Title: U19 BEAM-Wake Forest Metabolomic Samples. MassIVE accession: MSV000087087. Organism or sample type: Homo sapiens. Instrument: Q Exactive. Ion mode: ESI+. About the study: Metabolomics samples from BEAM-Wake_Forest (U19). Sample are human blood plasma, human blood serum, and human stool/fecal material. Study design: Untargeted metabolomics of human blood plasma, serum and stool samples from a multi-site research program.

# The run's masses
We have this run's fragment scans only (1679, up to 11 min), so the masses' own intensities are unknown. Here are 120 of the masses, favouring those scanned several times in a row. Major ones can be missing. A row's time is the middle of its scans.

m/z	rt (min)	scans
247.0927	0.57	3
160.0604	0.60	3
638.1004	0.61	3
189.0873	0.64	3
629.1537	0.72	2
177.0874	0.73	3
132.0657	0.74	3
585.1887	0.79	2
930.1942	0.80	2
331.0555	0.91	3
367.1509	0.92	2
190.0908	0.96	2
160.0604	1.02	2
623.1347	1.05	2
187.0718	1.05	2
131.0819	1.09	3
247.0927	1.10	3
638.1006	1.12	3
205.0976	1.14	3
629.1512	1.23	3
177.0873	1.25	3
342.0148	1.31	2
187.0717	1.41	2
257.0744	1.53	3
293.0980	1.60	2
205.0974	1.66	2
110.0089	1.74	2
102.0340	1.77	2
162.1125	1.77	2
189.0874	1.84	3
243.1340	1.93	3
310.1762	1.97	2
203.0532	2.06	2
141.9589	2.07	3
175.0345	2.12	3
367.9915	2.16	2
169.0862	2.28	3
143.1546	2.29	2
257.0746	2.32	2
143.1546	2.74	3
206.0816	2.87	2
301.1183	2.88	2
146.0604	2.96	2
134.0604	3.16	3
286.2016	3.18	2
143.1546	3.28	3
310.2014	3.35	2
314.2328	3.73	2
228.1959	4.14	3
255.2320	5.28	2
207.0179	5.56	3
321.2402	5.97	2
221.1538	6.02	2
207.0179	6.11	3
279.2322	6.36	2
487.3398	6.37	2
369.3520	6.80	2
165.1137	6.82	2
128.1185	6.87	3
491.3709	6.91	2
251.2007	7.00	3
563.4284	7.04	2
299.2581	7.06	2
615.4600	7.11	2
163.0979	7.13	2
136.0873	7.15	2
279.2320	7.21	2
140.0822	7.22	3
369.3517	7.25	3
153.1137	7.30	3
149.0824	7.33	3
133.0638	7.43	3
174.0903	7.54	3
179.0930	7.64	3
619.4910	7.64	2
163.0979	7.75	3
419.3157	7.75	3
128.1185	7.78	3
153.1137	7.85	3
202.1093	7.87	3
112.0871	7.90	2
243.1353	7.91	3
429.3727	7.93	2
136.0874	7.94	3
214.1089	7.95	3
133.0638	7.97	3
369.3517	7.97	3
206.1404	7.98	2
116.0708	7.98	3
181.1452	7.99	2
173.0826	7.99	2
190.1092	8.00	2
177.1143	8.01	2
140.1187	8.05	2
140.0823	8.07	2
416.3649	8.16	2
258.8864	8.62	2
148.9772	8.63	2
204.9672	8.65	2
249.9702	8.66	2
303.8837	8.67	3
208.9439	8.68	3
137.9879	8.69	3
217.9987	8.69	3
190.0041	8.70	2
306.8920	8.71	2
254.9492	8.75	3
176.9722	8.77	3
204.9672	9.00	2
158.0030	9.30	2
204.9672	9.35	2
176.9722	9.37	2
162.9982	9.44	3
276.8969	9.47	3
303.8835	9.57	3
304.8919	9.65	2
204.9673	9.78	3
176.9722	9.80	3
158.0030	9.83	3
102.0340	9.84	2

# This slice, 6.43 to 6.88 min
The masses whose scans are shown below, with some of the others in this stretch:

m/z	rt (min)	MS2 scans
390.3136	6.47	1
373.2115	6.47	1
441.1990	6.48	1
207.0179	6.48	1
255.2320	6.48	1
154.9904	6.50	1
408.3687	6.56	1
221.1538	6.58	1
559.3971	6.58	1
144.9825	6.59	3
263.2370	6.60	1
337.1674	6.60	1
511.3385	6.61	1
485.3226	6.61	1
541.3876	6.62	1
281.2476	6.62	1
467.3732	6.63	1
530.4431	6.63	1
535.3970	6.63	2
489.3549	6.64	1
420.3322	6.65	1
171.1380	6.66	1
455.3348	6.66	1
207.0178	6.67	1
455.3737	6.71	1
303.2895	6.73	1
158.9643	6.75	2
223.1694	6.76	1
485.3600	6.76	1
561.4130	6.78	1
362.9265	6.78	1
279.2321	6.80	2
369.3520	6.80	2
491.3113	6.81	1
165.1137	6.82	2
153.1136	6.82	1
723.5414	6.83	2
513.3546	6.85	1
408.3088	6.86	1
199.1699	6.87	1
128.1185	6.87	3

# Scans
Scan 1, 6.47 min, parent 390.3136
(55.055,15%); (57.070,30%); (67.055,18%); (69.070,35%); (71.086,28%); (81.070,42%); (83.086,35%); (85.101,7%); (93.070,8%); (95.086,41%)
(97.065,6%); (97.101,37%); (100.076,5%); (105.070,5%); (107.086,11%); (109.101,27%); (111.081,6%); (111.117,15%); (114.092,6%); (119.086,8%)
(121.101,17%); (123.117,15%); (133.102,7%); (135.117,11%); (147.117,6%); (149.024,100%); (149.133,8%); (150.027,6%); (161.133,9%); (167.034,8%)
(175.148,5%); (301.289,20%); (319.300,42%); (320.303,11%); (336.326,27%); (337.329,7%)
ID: Low-mass fragments fit 161.133 C12H17+, 149.133 C11H17+, 147.117 C11H15+, 135.117 C10H15+, 133.102 C10H13+, 123.117 C9H15+, 121.101 C9H13+, 119.086 C9H11+, 114.092 C6H12NO+, 111.117 C8H15+, 111.081 C7H11O+, 109.101 C8H13+, 107.086 C8H11+, 105.070 C8H9+, 100.076 C5H10NO+, 97.101 C7H13+, 97.065 C6H9O+, 95.086 C7H11+, 93.070 C7H9+, 85.101 C6H13+, 83.086 C6H11+, 81.070 C6H9+, 71.086 C5H11+, 69.070 C5H9+, 67.055 C5H7+, 57.070 C4H9+, 55.055 C4H7+. Formula: undetermined. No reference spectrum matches.

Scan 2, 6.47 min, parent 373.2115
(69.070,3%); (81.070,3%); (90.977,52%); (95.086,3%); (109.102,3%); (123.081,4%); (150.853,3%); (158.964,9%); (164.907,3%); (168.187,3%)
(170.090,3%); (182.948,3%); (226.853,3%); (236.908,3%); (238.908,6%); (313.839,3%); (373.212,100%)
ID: Low-mass fragments fit 123.081 C8H11O+, 109.102 C8H13+, 95.086 C7H11+, 81.070 C6H9+, 69.070 C5H9+. Formula: undetermined. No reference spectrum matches.

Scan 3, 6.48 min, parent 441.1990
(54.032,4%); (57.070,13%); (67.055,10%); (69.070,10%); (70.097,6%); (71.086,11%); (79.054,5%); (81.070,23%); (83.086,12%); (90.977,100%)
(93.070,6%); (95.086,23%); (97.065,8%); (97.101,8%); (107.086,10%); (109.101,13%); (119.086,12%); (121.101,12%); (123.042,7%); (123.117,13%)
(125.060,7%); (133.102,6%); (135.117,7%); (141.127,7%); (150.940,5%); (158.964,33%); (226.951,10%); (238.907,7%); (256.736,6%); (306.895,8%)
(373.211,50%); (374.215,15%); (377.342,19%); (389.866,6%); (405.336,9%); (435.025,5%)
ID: Low-mass fragments fit 141.127 C9H17O+, 135.117 C10H15+, 133.102 C10H13+, 125.060 C7H9O2+, 123.117 C9H15+, 121.101 C9H13+, 119.086 C9H11+, 109.101 C8H13+, 107.086 C8H11+, 97.101 C7H13+, 97.065 C6H9O+, 95.086 C7H11+, 93.070 C7H9+, 83.086 C6H11+, 81.070 C6H9+, 71.086 C5H11+, 69.070 C5H9+, 67.055 C5H7+, 57.070 C4H9+. Formula: undetermined. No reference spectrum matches.

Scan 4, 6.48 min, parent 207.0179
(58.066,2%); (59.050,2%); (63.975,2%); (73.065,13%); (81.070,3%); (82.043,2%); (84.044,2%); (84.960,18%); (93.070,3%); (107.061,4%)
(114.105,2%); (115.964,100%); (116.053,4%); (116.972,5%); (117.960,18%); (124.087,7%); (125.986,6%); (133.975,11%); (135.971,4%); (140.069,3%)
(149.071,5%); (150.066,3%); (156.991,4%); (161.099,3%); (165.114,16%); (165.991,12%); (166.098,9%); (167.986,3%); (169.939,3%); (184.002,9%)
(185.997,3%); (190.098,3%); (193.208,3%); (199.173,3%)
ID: Likely inorganic or metal-containing ion. A better scan would help confirm this. Confidence 0.78.

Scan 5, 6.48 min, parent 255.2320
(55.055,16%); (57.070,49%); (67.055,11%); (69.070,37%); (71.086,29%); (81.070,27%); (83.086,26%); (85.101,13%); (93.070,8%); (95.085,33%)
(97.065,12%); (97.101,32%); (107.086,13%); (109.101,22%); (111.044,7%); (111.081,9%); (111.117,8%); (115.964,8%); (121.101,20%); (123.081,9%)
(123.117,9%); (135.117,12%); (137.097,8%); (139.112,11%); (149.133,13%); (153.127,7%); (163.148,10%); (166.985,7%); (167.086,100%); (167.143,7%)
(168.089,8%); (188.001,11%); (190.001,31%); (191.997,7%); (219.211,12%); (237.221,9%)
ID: Ion formula C16H31O2+; adduct and structure open. Confidence 1.00.
Annotated peaks: 237.221 = C16H29O+ loss of H2O | 219.211 = C16H27+ loss of 2 H2O | 167.143 = C11H19O+ loss of C5H12O | 153.127 = C10H17O+ | 139.112 = C9H15O+ | 137.097 = C9H13O+ | 135.117 = C10H15+ | 123.117 = C9H15+ | 123.081 = C8H11O+ | 121.101 = C9H13+ | 111.117 = C8H15+ | 111.081 = C7H11O+ | 109.101 = C8H13+ | 107.086 = C8H11+ | 97.101 = C7H13+ | 97.065 = C6H9O+ | 95.085 = C7H11+ | 93.070 = C7H9+ | 85.101 = C6H13+ | 83.086 = C6H11+ | 81.070 = C6H9+ | 71.086 = C5H11+ | 69.070 = C5H9+ | 67.055 = C5H7+ | 57.070 = C4H9+ | 55.055 = C4H7+

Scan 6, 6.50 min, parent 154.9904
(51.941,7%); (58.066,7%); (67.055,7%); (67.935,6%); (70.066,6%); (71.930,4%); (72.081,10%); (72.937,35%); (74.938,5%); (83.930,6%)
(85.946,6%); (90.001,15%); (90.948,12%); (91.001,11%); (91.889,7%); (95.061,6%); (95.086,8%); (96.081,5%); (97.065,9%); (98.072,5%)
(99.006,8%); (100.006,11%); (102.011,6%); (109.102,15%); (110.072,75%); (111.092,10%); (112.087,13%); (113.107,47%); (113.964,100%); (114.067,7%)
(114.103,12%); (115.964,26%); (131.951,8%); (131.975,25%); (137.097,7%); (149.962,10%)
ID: Reads as iron adduct ion (FeC4H7N2O+). Confidence 0.97.

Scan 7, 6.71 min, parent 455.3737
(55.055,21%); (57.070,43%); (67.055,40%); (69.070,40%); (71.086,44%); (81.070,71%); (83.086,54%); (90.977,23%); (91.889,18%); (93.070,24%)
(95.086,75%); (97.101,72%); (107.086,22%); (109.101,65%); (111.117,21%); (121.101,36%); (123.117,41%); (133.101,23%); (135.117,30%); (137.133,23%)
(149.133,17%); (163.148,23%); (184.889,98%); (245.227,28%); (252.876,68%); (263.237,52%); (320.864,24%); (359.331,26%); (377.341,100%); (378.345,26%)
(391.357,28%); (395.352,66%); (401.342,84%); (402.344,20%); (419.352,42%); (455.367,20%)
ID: Losses from the precursor: 2 H2O to 419.352, 3 H2O to 401.342, C2H4O2 to 395.352, CH2O2 + H2O to 391.357. Low-mass fragments fit 163.148 C12H19+, 149.133 C11H17+, 137.133 C10H17+, 135.117 C10H15+, 133.101 C10H13+, 123.117 C9H15+, 121.101 C9H13+, 111.117 C8H15+, 109.101 C8H13+, 107.086 C8H11+, 97.101 C7H13+, 95.086 C7H11+, 93.070 C7H9+, 83.086 C6H11+, 81.070 C6H9+, 71.086 C5H11+, 69.070 C5H9+, 67.055 C5H7+, 57.070 C4H9+, 55.055 C4H7+. Formula: undetermined. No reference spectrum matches.

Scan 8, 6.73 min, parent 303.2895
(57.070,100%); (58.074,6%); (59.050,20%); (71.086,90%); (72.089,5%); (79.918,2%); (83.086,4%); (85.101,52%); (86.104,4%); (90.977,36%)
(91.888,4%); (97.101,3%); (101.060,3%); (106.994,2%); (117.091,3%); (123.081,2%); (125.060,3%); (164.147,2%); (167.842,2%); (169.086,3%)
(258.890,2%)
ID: Tentatively 1-(1-dodecoxypropan-2-yloxy)propan-2-ol, CCCCCCCCCCCCOCC(C)OCC(C)O or a related isomer (C18H38O3, [M+H]+). Confidence 0.53. Likely class: Organooxygen compounds.
Annotated peaks: 85.101 = C6H13+ | 71.086 = C5H11+ | 59.050 = C3H7O+ | 57.070 = C4H9+

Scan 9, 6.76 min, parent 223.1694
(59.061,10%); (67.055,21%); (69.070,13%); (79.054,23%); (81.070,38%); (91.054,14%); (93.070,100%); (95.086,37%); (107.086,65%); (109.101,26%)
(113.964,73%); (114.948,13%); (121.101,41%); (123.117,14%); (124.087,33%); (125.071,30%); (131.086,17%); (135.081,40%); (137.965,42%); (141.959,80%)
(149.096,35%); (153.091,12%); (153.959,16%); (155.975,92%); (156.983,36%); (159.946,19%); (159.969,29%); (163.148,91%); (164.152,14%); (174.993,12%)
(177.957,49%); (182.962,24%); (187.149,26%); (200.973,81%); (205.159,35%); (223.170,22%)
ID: Best ion formula, uncertain: C14H23O2+.

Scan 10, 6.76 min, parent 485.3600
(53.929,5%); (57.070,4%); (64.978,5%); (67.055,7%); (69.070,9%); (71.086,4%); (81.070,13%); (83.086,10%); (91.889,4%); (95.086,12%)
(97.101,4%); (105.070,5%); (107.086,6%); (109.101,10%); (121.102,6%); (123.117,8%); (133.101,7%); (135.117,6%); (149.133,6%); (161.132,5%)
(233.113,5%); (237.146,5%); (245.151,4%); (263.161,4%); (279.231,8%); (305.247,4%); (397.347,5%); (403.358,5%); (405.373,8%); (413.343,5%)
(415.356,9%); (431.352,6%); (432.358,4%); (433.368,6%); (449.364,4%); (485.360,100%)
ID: Tentatively Cc1c(C)c2c(c(C)c1O)CCC(C)(CCCC(C)CCCC(C)(O)CCCC(C)(C)O)O2 or a related isomer (C29H50O4, [M+Na]+). Another ion of the same compound would help confirm this. Confidence 0.50.
Annotated peaks: 485.360 = C29H50NaO4+ precursor | 449.364 = C28H49O4+ loss of CHNa | 433.368 = C28H49O3+ loss of CHNaO | 431.352 = C28H47O3+ loss of CH3NaO | 415.356 = C26H48NaO2+ loss of C3H2O2 | 413.343 = C28H45O2+ | 405.373 = C27H49O2+ loss of C2HNaO2 | 403.358 = C27H47O2+ loss of C2H3NaO2 | 397.347 = C28H45O+ | 245.151 = C14H22NaO2+ | 237.146 = C12H22NaO3+ | 161.132 = C12H17+ | 149.133 = C11H17+ | 135.117 = C10H15+ | 133.101 = C10H13+ | 123.117 = C9H15+ | 121.102 = C9H13+ | 109.101 = C8H13+ | 107.086 = C8H11+ | 105.070 = C8H9+ | 97.101 = C7H13+ | 95.086 = C7H11+ | 83.086 = C6H11+ | 81.070 = C6H9+ | 71.086 = C5H11+ | 69.070 = C5H9+ | 67.055 = C5H7+ | 57.070 = C4H9+

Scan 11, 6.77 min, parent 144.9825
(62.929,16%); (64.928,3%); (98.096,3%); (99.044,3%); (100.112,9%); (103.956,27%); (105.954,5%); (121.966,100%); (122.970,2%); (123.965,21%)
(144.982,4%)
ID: Likely inorganic or metal-containing ion. Confidence 0.80.

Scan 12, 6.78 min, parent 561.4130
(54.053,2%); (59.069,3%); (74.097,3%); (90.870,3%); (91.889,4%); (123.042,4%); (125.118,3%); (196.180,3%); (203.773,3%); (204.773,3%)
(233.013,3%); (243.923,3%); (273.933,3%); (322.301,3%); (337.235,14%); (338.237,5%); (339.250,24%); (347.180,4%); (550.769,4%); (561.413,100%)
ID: Best ion formula, uncertain: C32H58NaO6+. A better scan would help confirm this.

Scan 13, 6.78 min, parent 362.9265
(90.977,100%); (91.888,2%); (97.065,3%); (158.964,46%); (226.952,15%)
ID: Likely salt cluster ion. Confidence 0.94.

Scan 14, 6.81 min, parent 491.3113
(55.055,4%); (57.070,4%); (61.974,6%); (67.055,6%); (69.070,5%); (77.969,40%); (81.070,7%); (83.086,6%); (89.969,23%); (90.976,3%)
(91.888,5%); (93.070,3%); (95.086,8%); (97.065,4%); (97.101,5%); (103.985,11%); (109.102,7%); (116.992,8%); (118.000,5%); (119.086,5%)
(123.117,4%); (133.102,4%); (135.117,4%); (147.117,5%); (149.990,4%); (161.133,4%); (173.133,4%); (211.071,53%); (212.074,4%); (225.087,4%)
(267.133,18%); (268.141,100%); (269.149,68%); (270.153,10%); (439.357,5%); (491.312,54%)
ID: Low-mass fragments fit 147.117 C11H15+, 109.102 C8H13+, 97.101 C7H13+, 95.086 C7H11+, 83.086 C6H11+, 81.070 C6H9+, 67.055 C5H7+. Formula: undetermined. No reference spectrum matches.

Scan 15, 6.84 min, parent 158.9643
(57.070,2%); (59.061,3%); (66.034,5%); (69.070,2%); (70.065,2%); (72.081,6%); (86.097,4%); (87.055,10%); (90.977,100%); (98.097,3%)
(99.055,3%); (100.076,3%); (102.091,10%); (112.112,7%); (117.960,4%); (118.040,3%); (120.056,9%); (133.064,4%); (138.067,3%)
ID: Likely salt cluster ion. A better scan would help confirm this. Confidence 0.78.

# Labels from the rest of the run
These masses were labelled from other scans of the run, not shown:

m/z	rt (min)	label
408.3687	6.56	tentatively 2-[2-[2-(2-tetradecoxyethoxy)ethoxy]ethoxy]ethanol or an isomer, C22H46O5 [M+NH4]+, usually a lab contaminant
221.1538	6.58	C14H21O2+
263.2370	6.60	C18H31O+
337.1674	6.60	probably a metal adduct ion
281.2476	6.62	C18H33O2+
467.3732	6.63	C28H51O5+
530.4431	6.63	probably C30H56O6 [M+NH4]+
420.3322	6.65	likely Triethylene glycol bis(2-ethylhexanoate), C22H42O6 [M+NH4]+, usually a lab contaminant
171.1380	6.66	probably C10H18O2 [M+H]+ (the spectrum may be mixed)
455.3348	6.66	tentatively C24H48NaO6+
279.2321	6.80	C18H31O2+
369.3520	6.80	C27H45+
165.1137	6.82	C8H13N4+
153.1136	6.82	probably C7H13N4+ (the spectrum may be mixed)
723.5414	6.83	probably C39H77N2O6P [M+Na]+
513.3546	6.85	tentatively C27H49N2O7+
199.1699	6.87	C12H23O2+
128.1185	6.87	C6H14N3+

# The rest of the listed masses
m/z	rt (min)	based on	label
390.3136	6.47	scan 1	unlabelled
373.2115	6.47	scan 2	unlabelled
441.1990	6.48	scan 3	unlabelled
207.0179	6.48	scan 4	probably an inorganic or metal-containing ion
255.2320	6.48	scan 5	C16H31O2+
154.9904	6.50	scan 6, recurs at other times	probably an iron adduct ion (perhaps background, or a peak's tail)
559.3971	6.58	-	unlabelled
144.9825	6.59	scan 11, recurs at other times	probably an inorganic or metal-containing ion (perhaps background, or a peak's tail)
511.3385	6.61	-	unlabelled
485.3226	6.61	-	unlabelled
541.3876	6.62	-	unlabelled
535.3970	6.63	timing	probably [M+Na]+ of the molecule that gives 530.4431 (C30H56O6)
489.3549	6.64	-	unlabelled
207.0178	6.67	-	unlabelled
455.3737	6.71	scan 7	unlabelled
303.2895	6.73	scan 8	tentatively 1-(1-dodecoxypropan-2-yloxy)propan-2-ol or an isomer, C18H38O3 [M+H]+, usually a lab contaminant
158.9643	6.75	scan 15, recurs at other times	probably a salt cluster ion (perhaps background, or a peak's tail)
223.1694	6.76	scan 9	tentatively C14H23O2+
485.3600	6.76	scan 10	tentatively Cc1c(C)c2c(c(C)c1O)CCC(C)(CCCC(C)CCCC(C)(O)CCCC(C)(C)O)O2 or an isomer, C29H50O4 [M+Na]+
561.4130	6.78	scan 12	tentatively C32H58NaO6+
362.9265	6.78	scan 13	probably a salt cluster ion
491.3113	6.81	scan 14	unlabelled
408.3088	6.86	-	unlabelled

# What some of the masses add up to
- At 6.63 min, 2 masses probably come from one molecule, C30H56O6: 530.4431 [M+NH4]+ and 535.3970 [M+Na]+.